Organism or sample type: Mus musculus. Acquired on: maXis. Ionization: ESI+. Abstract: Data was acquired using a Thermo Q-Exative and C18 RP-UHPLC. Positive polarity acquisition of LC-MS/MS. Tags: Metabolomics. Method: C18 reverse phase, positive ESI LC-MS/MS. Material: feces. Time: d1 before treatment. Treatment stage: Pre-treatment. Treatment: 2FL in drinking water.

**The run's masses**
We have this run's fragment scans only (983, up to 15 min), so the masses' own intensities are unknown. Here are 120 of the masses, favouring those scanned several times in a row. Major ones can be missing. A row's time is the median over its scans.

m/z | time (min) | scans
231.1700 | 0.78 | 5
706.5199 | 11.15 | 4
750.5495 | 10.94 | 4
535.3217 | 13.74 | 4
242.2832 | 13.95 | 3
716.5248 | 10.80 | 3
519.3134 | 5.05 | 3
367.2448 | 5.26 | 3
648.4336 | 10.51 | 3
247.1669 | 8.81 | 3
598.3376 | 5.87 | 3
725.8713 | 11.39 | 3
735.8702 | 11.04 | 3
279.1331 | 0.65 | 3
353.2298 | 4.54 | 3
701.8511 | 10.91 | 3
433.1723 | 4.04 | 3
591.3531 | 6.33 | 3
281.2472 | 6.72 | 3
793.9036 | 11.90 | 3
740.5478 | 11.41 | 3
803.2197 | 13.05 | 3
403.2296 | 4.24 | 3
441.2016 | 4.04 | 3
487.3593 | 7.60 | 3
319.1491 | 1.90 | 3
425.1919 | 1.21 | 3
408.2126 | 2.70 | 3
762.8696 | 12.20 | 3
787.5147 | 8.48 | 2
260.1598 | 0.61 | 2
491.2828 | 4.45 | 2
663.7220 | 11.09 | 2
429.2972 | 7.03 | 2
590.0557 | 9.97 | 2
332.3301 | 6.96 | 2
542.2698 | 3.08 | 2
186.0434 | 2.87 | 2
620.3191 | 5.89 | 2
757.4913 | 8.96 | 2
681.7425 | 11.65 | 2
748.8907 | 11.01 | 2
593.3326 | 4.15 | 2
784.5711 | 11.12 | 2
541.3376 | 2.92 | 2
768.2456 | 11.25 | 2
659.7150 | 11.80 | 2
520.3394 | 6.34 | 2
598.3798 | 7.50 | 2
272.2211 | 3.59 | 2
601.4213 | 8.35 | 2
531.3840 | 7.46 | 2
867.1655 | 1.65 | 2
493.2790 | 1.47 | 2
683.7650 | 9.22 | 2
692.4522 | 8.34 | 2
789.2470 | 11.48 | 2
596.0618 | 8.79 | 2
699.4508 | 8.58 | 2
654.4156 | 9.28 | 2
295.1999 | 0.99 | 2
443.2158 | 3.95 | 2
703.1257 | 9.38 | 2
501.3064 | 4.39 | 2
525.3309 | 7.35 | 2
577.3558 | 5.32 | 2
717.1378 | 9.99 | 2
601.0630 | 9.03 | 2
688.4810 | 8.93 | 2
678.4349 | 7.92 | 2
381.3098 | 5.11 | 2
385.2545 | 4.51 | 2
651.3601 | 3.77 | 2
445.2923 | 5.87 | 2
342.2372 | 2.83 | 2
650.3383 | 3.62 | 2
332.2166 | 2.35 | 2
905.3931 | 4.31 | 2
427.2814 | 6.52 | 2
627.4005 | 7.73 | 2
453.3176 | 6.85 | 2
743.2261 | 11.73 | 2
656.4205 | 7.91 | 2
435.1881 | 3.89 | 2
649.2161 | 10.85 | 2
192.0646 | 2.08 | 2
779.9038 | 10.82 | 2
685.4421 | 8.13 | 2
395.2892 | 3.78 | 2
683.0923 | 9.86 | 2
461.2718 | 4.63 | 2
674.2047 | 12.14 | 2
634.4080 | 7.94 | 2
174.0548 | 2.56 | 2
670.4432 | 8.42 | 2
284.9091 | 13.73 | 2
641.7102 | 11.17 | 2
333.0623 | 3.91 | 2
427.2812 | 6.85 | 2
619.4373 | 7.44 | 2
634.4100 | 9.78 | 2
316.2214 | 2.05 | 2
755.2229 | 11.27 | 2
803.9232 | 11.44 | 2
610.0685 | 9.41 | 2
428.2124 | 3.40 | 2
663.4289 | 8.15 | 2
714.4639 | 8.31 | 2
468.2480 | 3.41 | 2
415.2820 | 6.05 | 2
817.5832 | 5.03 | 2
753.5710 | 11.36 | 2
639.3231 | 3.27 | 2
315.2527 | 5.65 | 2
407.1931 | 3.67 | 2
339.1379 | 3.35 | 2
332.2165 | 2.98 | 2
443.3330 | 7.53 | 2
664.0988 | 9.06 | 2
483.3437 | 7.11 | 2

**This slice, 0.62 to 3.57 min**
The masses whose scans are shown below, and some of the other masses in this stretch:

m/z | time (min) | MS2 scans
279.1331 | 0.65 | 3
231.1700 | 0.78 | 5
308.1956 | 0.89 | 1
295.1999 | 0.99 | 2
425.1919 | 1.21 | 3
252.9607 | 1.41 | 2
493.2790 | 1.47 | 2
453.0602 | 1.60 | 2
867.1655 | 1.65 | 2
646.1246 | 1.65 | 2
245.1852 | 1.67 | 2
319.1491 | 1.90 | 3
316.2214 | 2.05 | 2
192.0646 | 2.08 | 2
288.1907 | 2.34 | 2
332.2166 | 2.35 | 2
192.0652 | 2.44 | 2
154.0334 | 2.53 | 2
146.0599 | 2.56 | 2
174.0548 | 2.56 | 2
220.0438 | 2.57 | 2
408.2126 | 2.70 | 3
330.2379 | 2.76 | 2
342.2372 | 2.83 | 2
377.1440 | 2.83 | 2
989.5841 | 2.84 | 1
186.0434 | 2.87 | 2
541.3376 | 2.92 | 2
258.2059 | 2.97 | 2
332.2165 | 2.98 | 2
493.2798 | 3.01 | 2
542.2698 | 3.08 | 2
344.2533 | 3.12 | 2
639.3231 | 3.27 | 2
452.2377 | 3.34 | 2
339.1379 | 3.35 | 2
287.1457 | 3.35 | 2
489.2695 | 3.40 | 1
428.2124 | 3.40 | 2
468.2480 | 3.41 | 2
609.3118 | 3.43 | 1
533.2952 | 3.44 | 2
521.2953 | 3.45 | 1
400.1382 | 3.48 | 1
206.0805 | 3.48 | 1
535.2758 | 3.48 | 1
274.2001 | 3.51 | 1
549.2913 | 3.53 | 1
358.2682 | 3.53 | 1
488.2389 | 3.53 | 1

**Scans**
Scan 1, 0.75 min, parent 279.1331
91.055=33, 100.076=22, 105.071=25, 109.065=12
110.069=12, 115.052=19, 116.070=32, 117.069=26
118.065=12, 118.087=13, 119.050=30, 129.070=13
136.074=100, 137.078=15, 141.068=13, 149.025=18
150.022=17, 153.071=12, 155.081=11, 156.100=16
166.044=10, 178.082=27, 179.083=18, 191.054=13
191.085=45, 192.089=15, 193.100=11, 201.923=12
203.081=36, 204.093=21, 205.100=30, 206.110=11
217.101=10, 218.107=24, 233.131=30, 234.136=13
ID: The ion is C14H19N2O4+. A better scan would help confirm this.

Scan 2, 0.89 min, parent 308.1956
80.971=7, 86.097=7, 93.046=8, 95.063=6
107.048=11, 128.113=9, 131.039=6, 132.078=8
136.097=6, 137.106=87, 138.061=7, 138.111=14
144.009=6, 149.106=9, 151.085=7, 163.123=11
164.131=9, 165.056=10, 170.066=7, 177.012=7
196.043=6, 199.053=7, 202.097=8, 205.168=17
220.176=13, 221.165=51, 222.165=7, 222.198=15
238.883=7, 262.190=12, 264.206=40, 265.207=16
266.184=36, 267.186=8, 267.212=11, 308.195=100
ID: Ion formula probably C16H26N3O3+.
Assigned peaks: m/z 86.097 C5H12N+ | m/z 107.048 C7H7O+ | m/z 136.097 C5H14NO3+ | m/z 137.106 C8H13N2+ | m/z 149.106 C9H13N2+ | m/z 151.085 C8H11N2O+ | m/z 163.123 C10H15N2+ | m/z 164.131 C10H16N2+• | m/z 165.056 C12H7N+• | m/z 221.165 C13H21N2O+ (C3H5NO2 lost) | m/z 262.190 C15H24N3O+ (CH2O2 lost) | m/z 264.206 C15H26N3O+ (CO2 lost) | m/z 266.184 C14H24N3O2+ (C2H2O lost) | m/z 308.195 C16H26N3O3+ (precursor)

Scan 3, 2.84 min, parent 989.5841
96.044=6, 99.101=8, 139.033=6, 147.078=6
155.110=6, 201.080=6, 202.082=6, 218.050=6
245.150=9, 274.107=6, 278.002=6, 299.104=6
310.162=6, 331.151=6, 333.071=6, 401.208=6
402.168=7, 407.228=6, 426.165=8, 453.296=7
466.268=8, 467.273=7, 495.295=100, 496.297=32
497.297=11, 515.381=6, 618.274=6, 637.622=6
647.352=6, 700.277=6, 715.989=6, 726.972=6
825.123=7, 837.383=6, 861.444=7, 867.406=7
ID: C56H77N8O8+; most likely C28H38N4O4 as [2M+H]+. No structure assigned. This ion alone may not settle the call.
Assigned peaks: m/z 96.044 C5H6NO+

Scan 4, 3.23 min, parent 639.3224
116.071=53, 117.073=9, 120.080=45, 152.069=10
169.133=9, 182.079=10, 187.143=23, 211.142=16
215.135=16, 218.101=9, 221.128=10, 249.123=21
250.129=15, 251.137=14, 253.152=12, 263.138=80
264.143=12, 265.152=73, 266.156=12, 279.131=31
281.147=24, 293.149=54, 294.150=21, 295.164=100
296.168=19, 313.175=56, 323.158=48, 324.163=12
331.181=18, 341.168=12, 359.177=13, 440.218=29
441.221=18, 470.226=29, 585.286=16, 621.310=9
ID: C30H47N4O11+; most likely C30H46N4O11 as [M+H]+. No structure assigned. Likely class: Carboxylic acids and derivatives.
Assigned peaks: m/z 116.071 C5H10NO2+ | m/z 120.080 C8H10N+ | m/z 152.069 C8H10NO2+ | m/z 169.133 C9H17N2O+ | m/z 187.143 C9H19N2O2+ | m/z 218.101 C9H16NO5+ | m/z 221.128 C12H17N2O2+ | m/z 249.123 C13H17N2O3+ | m/z 250.129 C10H20NO6+ | m/z 251.137 C13H19N2O3+ | m/z 253.152 C13H21N2O3+ | m/z 263.138 C14H19N2O3+ | m/z 265.152 C14H21N2O3+ | m/z 281.147 C14H21N2O4+ | m/z 293.149 C15H21N2O4+ | m/z 295.164 C15H23N2O4+ | m/z 313.175 C15H25N2O5+ | m/z 359.177 C11H27N4O9+ | m/z 440.218 C26H32O6+• | m/z 585.286 C27H43N3O11+• | m/z 621.310 C30H45N4O10+ (H2O lost)
Candidates for C30H46N4O11 [M+H]+, with the chance of each: CC(C)CC(NC(=O)C(NCC(=O)C(O)C(O)C(O)CO)C(C)O)C(=O)NC(Cc1ccccc1)C(=O)N1CCCC1C(=O)O (in silico) (18%) | none of these (82%)

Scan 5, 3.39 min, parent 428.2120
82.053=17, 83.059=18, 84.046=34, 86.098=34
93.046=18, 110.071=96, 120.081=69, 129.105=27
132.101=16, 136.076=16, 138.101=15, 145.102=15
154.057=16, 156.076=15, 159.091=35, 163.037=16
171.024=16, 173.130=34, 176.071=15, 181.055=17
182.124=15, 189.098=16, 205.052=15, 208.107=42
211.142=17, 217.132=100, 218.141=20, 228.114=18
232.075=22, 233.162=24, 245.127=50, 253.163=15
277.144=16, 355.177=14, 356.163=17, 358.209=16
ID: By mass alone: 159.091 C10H11N2+, 156.076 C6H10N3O2+, 136.076 C8H10NO+, 120.081 C8H10N+.

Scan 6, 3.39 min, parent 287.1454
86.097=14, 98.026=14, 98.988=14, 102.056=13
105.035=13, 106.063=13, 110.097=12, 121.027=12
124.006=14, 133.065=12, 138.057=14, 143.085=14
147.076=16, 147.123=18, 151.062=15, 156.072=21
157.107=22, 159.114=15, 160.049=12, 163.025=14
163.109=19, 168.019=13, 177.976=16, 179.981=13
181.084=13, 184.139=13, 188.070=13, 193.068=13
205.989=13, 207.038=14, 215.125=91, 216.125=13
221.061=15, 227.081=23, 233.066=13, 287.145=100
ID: By mass alone: 147.123 C5H15N4O+, 143.085 C11H11+, 86.097 C5H12N+.

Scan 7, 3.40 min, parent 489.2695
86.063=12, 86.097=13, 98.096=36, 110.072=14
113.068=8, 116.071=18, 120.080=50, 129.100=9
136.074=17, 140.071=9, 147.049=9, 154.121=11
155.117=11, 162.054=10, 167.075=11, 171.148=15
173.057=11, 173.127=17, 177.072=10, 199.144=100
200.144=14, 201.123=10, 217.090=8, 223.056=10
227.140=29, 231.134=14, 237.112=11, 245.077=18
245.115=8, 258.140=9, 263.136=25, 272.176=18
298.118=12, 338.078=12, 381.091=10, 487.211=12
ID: Ion formula probably C25H37N4O6+. A better scan would help confirm this.
Assigned peaks: m/z 86.097 C5H12N+ | m/z 98.096 C6H12N+ | m/z 110.072 C5H8N3+ | m/z 120.080 C8H10N+ | m/z 136.074 C6H8N4+• | m/z 140.071 C7H10NO2+ | m/z 155.117 C8H15N2O+ | m/z 162.054 C9H8NO2+ | m/z 171.148 C9H19N2O+ | m/z 173.057 C9H7N3O+• | m/z 199.144 C10H19N2O2+ | m/z 200.144 C14H18N+ | m/z 201.123 C9H17N2O3+ | m/z 227.140 C11H19N2O3+ | m/z 231.134 C10H19N2O4+ | m/z 245.077 C9H13N2O6+ | m/z 272.176 C16H22N3O+ | m/z 298.118 C16H16N3O3+

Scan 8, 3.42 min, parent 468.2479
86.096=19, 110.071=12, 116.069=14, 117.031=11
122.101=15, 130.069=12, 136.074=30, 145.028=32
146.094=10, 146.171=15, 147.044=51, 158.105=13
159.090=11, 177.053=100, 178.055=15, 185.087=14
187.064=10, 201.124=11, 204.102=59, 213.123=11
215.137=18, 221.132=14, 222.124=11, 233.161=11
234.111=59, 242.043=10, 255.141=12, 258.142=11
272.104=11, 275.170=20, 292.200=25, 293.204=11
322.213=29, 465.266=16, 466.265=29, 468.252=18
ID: C26H34N3O5+; most likely C26H33N3O5 as [M+H]+. No structure assigned.
Assigned peaks: m/z 86.096 C5H12N+ | m/z 110.071 C5H8N3+ | m/z 116.069 C5H10NO2+ | m/z 136.074 C8H10NO+ | m/z 145.028 C9H5O2+ | m/z 147.044 C9H7O2+ | m/z 177.053 C8H7N3O2+• | m/z 201.124 C9H17N2O3+ | m/z 204.102 C12H14NO2+ | m/z 213.123 C10H17N2O3+ | m/z 215.137 C10H19N2O3+ | m/z 221.132 C17H17+ | m/z 222.124 C11H16N3O2+ | m/z 234.111 C13H16NO3+ | m/z 242.043 C13H8NO4+ | m/z 292.200 C16H26N3O2+ | m/z 322.213 C17H28N3O3+ | m/z 468.252 C26H34N3O5+ (precursor)
Candidates for C26H33N3O5 [M+H]+, with the chance of each: COc1cc(C=CC(=O)N(CCCCN)CCCNC(=O)C=Cc2ccc(O)cc2)ccc1O (10%) | COc1cc(C=CC(=O)NCCCNCCCCNC(=O)C=Cc2ccc(O)cc2)ccc1O (9%) | COc1cc(C=CC(=O)NCCCCNCCCNC(=O)C=Cc2ccc(O)cc2)ccc1O (9%) | COc1cc(C=CC(=O)N(CCCN)CCCCNC(=O)C=Cc2ccc(O)cc2)ccc1O (8%) | COc1cc(C=CC(=O)NCCCN(CCCCN)C(=O)C=Cc2ccc(O)cc2)ccc1O (6%) | none of these (58%)

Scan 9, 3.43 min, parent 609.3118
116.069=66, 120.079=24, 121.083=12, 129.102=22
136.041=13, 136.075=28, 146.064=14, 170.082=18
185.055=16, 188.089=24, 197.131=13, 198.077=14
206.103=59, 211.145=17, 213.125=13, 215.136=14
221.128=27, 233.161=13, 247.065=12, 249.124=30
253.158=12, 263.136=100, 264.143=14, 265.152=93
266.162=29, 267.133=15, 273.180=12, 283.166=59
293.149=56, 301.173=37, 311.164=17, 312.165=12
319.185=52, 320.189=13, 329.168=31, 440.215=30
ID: C29H45N4O10+; most likely C29H44N4O10 as [M+H]+. No structure assigned.
Assigned peaks: m/z 129.102 C6H13N2O+ | m/z 136.075 C8H10NO+ | m/z 170.082 C11H10N2+• | m/z 185.055 C7H9N2O4+ | m/z 197.131 C15H17+ | m/z 198.077 C9H12NO4+ | m/z 206.103 C11H14N2O2+• | m/z 211.145 C11H19N2O2+ | m/z 213.125 C13H15N3+• | m/z 221.128 C12H17N2O2+ | m/z 233.161 C9H21N4O3+ | m/z 247.065 C6H15O10+ | m/z 249.124 C13H17N2O3+ | m/z 253.158 C18H21O+ | m/z 264.143 C11H22NO6+ | m/z 266.162 C14H22N2O3+• | m/z 267.133 C13H19N2O4+ | m/z 273.180 C13H25N2O4+ | m/z 283.166 C14H23N2O4+ | m/z 293.149 C15H21N2O4+ | m/z 301.173 C9H25N4O7+ | m/z 311.164 C20H23O3+ | m/z 312.165 C12H26NO8+ | m/z 319.185 C14H27N2O6+ | m/z 440.215 C21H32N2O8+•

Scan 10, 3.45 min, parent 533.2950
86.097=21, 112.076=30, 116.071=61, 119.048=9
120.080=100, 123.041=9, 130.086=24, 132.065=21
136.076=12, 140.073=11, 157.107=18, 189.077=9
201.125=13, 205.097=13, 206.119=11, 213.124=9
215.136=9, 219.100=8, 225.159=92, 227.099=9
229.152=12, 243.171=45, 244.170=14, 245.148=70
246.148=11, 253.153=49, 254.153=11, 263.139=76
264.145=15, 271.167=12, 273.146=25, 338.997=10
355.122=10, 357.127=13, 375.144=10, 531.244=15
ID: Ion formula probably C27H41N4O7+.
Assigned peaks: m/z 86.097 C5H12N+ | m/z 112.076 C6H10NO+ | m/z 116.071 C5H10NO2+ | m/z 119.048 C8H7O+ | m/z 120.080 C8H10N+ | m/z 123.041 C2H7N2O4+ | m/z 130.086 C6H12NO2+ | m/z 132.065 C5H10NO3+ | m/z 136.076 C8H10NO+ | m/z 189.077 C9H9N4O+ | m/z 201.125 C12H15N3+• | m/z 205.097 C11H13N2O2+ | m/z 213.124 C10H17N2O3+ | m/z 219.100 C13H15O3+ | m/z 225.159 C12H21N2O2+ | m/z 227.099 C5H15N4O6+ | m/z 243.171 C12H23N2O3+ | m/z 244.170 C16H22NO+ | m/z 245.148 C11H21N2O4+ | m/z 246.148 C15H20NO2+ | m/z 253.153 C13H21N2O3+ | m/z 254.153 C17H20NO+ | m/z 263.139 C14H19N2O3+ | m/z 355.122 C14H19N4O7+ | m/z 375.144 C20H23O7+

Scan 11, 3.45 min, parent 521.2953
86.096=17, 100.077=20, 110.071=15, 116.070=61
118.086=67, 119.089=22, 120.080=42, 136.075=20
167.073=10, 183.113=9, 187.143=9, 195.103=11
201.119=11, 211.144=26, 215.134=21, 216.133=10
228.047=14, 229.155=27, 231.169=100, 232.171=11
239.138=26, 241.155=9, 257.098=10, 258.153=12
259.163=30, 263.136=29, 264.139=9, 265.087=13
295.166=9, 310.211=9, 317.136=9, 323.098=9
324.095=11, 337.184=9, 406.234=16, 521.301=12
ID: Ion formula probably C26H41N4O7+.
Assigned peaks: m/z 86.096 C5H12N+ | m/z 110.071 C5H8N3+ | m/z 116.070 C5H10NO2+ | m/z 118.086 C5H12NO2+ | m/z 120.080 C8H10N+ | m/z 136.075 C8H10NO+ | m/z 183.113 C9H15N2O2+ | m/z 187.143 C9H19N2O2+ | m/z 195.103 C14H13N+• | m/z 211.144 C11H19N2O2+ | m/z 216.133 C9H18N3O3+ | m/z 228.047 C7H8N4O5+• | m/z 229.155 C11H21N2O3+ | m/z 231.169 C11H23N2O3+ | m/z 239.138 C12H19N2O3+ | m/z 241.155 C12H21N2O3+ | m/z 259.163 C12H23N2O4+ | m/z 265.087 C20H11N+• | m/z 295.166 C15H23N2O4+ | m/z 310.211 C16H28N3O3+ | m/z 323.098 C13H15N4O6+ | m/z 324.095 C14H16N2O7+• | m/z 406.234 C21H32N3O5+ | m/z 521.301 C26H41N4O7+ (precursor)

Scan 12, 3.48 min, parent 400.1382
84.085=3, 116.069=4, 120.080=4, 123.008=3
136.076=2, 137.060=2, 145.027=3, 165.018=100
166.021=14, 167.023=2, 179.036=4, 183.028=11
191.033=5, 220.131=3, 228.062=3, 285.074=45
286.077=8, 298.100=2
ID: The ion is C21H22NO7+. Likely class: Flavonoids.
Assigned peaks: m/z 165.018 C8H5O4+ | m/z 183.028 C8H7O5+ | m/z 191.033 C10H7O4+ | m/z 285.074 C16H13O5+

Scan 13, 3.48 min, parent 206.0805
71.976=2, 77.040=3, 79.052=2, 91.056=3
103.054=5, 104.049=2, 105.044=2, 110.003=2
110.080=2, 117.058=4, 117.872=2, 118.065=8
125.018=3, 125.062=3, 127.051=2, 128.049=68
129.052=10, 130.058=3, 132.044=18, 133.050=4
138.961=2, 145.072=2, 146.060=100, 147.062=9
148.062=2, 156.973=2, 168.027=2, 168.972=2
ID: Tentatively Methyl oxindole-3-acetate, COC(=O)CC1C(=O)Nc2ccccc21 (C11H11NO3, [M+H]+).
Assigned peaks: m/z 103.054 C8H7+ | m/z 118.065 C8H8N+ (C3H4O3 lost) | m/z 128.049 C9H6N+ (C2H6O3 lost) | m/z 132.044 C8H6NO+ (C3H6O2 lost) | m/z 146.060 C9H8NO+ (C2H4O2 lost)
Candidates for C11H11NO3 [M+H]+, with the chance of each: Methyl oxindole-3-acetate, COC(=O)CC1C(=O)Nc2ccccc21 (67%) | 2-(4-oxo-2,3-dihydro-1H-quinolin-2-yl)acetic acid, O=C(O)CC1CC(=O)c2ccccc2N1 (4%) | none of these (29%)

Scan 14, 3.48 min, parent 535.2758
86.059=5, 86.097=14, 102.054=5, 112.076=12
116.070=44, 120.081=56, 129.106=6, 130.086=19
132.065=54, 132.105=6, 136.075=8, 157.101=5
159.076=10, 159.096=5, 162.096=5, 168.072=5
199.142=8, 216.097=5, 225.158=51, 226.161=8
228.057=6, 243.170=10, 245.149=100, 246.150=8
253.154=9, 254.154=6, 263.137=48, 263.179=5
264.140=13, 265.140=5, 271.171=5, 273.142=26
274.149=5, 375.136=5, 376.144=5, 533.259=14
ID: C26H39N4O8+; most likely C26H38N4O8 as [M+H]+. No structure assigned. Likely class: Polypeptides.
Assigned peaks: m/z 86.059 C4H8NO+ | m/z 102.054 C4H8NO2+ | m/z 112.076 C6H10NO+ | m/z 116.070 C5H10NO2+ | m/z 120.081 C8H10N+ | m/z 130.086 C6H12NO2+ | m/z 132.065 C5H10NO3+ | m/z 136.075 C8H10NO+ | m/z 157.101 C12H13+ | m/z 159.076 C6H11N2O3+ | m/z 199.142 C10H19N2O2+ | m/z 216.097 C8H14N3O4+ | m/z 225.158 C12H21N2O2+ | m/z 243.170 C12H23N2O3+ | m/z 245.149 C11H21N2O4+ | m/z 253.154 C13H21N2O3+ | m/z 254.154 C17H20NO+ | m/z 263.137 C14H19N2O3+ | m/z 263.179 C20H23+ | m/z 273.142 C12H21N2O5+

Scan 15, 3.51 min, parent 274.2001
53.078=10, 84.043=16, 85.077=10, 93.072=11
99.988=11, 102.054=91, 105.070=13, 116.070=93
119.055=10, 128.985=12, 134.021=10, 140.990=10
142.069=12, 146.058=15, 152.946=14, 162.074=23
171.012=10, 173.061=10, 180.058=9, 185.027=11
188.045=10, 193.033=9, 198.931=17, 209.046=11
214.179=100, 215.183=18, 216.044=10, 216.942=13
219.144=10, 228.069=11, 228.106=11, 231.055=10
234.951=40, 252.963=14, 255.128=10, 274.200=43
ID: C14H28NO4+; most likely C14H27NO4 as [M+H]+. No structure assigned.
Assigned peaks: m/z 102.054 C4H8NO2+ | m/z 105.070 C8H9+ | m/z 116.070 C5H10NO2+ | m/z 214.179 C12H24NO2+ (C2H4O2 lost) | m/z 274.200 C14H28NO4+ (precursor)
Candidates for C14H27NO4 [M+H]+, with the chance of each: 3-[2-carboxyethyl(2-ethylhexyl)amino]propanoic acid, CCCCC(CC)CN(CCC(=O)O)CCC(=O)O (40%) | 3-[2-carboxyethyl(octyl)amino]propanoic acid, CCCCCCCCN(CCC(=O)O)CCC(=O)O (8%) | methyl 2-[2-ethylhexyl-(2-methoxy-2-oxoethyl)amino]acetate, CCCCC(CC)CN(CC(=O)OC)CC(=O)OC (3%) | none of these (49%)

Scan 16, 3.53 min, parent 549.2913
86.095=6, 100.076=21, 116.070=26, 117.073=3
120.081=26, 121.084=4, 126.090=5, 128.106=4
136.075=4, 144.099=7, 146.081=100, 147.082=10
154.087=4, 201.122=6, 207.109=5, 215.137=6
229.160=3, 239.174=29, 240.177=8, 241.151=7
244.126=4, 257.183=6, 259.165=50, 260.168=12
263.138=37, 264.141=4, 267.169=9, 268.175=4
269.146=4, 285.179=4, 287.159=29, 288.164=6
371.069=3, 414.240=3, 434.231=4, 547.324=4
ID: Ion formula probably C27H41N4O8+.
Assigned peaks: m/z 100.076 C5H10NO+ | m/z 116.070 C5H10NO2+ | m/z 120.081 C8H10N+ | m/z 126.090 C7H12NO+ | m/z 128.106 C7H14NO+ | m/z 136.075 C8H10NO+ | m/z 146.081 C6H12NO3+ | m/z 201.122 C9H17N2O3+ | m/z 239.174 C13H23N2O2+ | m/z 241.151 C7H21N4O5+ | m/z 259.165 C12H23N2O4+ | m/z 263.138 C14H19N2O3+ | m/z 267.169 C14H23N2O3+ | m/z 287.159 C13H23N2O5+

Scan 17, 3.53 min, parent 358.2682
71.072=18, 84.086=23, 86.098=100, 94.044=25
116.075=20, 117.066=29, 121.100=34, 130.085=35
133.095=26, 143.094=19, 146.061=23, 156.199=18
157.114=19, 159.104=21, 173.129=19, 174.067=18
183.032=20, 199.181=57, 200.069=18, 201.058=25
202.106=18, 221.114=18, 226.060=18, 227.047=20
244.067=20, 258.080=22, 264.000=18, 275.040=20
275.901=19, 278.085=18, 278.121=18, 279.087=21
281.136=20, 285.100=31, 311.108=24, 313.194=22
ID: Ion formula probably C18H36N3O4+. A better scan would help confirm this. Some main peaks are unassigned, so the spectrum may be mixed.

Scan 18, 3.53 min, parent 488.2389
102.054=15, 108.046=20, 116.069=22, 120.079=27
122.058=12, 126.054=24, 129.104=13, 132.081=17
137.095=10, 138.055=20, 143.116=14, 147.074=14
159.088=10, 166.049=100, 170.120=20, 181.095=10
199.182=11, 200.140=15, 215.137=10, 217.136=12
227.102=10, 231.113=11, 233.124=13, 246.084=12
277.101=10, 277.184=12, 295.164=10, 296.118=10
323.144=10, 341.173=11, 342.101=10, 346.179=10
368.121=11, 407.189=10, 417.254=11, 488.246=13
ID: By mass alone: 138.055 C7H8NO2+, 132.081 C9H10N+, 116.069 C5H10NO2+, 102.054 C4H8NO2+.

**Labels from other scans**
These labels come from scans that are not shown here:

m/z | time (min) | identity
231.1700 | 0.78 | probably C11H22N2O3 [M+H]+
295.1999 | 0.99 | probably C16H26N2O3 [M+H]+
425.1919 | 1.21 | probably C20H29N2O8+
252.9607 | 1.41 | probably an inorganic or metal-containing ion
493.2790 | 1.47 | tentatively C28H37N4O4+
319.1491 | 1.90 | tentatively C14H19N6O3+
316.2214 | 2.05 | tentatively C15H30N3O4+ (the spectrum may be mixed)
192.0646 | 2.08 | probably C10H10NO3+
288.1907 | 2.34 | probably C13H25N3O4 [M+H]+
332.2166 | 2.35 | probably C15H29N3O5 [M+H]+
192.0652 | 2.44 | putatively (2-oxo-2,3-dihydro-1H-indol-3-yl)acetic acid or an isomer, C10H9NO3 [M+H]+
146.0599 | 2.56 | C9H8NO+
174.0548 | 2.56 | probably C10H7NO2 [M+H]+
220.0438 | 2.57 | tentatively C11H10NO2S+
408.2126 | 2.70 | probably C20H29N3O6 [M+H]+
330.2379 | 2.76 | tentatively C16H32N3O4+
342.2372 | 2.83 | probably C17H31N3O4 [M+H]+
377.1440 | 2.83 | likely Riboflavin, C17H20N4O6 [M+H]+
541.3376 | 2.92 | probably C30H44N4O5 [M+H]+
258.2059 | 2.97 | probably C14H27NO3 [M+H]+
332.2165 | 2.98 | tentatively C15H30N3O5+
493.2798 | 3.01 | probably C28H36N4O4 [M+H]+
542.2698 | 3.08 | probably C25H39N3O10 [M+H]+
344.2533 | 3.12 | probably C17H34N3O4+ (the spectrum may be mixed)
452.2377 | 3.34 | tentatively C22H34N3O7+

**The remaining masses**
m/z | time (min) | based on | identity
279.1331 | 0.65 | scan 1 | probably C14H19N2O4+
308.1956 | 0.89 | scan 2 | tentatively C16H26N3O3+
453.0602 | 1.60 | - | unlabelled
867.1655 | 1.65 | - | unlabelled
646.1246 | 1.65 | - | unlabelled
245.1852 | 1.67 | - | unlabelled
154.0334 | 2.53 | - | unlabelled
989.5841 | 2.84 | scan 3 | probably C28H38N4O4 [2M+H]+
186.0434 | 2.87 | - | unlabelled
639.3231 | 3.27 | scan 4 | probably C30H46N4O11 [M+H]+
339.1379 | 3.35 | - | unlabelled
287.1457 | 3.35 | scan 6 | unlabelled
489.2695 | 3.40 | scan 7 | tentatively C25H37N4O6+
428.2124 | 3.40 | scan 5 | unlabelled
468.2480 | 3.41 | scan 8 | probably C26H33N3O5 [M+H]+
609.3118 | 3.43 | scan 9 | probably C29H44N4O10 [M+H]+
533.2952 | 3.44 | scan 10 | tentatively C27H41N4O7+
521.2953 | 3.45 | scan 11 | tentatively C26H41N4O7+
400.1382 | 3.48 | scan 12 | C21H22NO7+
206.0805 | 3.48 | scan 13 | tentatively Methyl oxindole-3-acetate, C11H11NO3 [M+H]+
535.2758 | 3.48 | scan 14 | probably C26H38N4O8 [M+H]+
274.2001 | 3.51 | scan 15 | probably C14H27NO4 [M+H]+
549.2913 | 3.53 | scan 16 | tentatively C27H41N4O8+
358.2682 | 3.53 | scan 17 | tentatively C18H36N3O4+ (the spectrum may be mixed)
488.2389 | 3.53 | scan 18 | unlabelled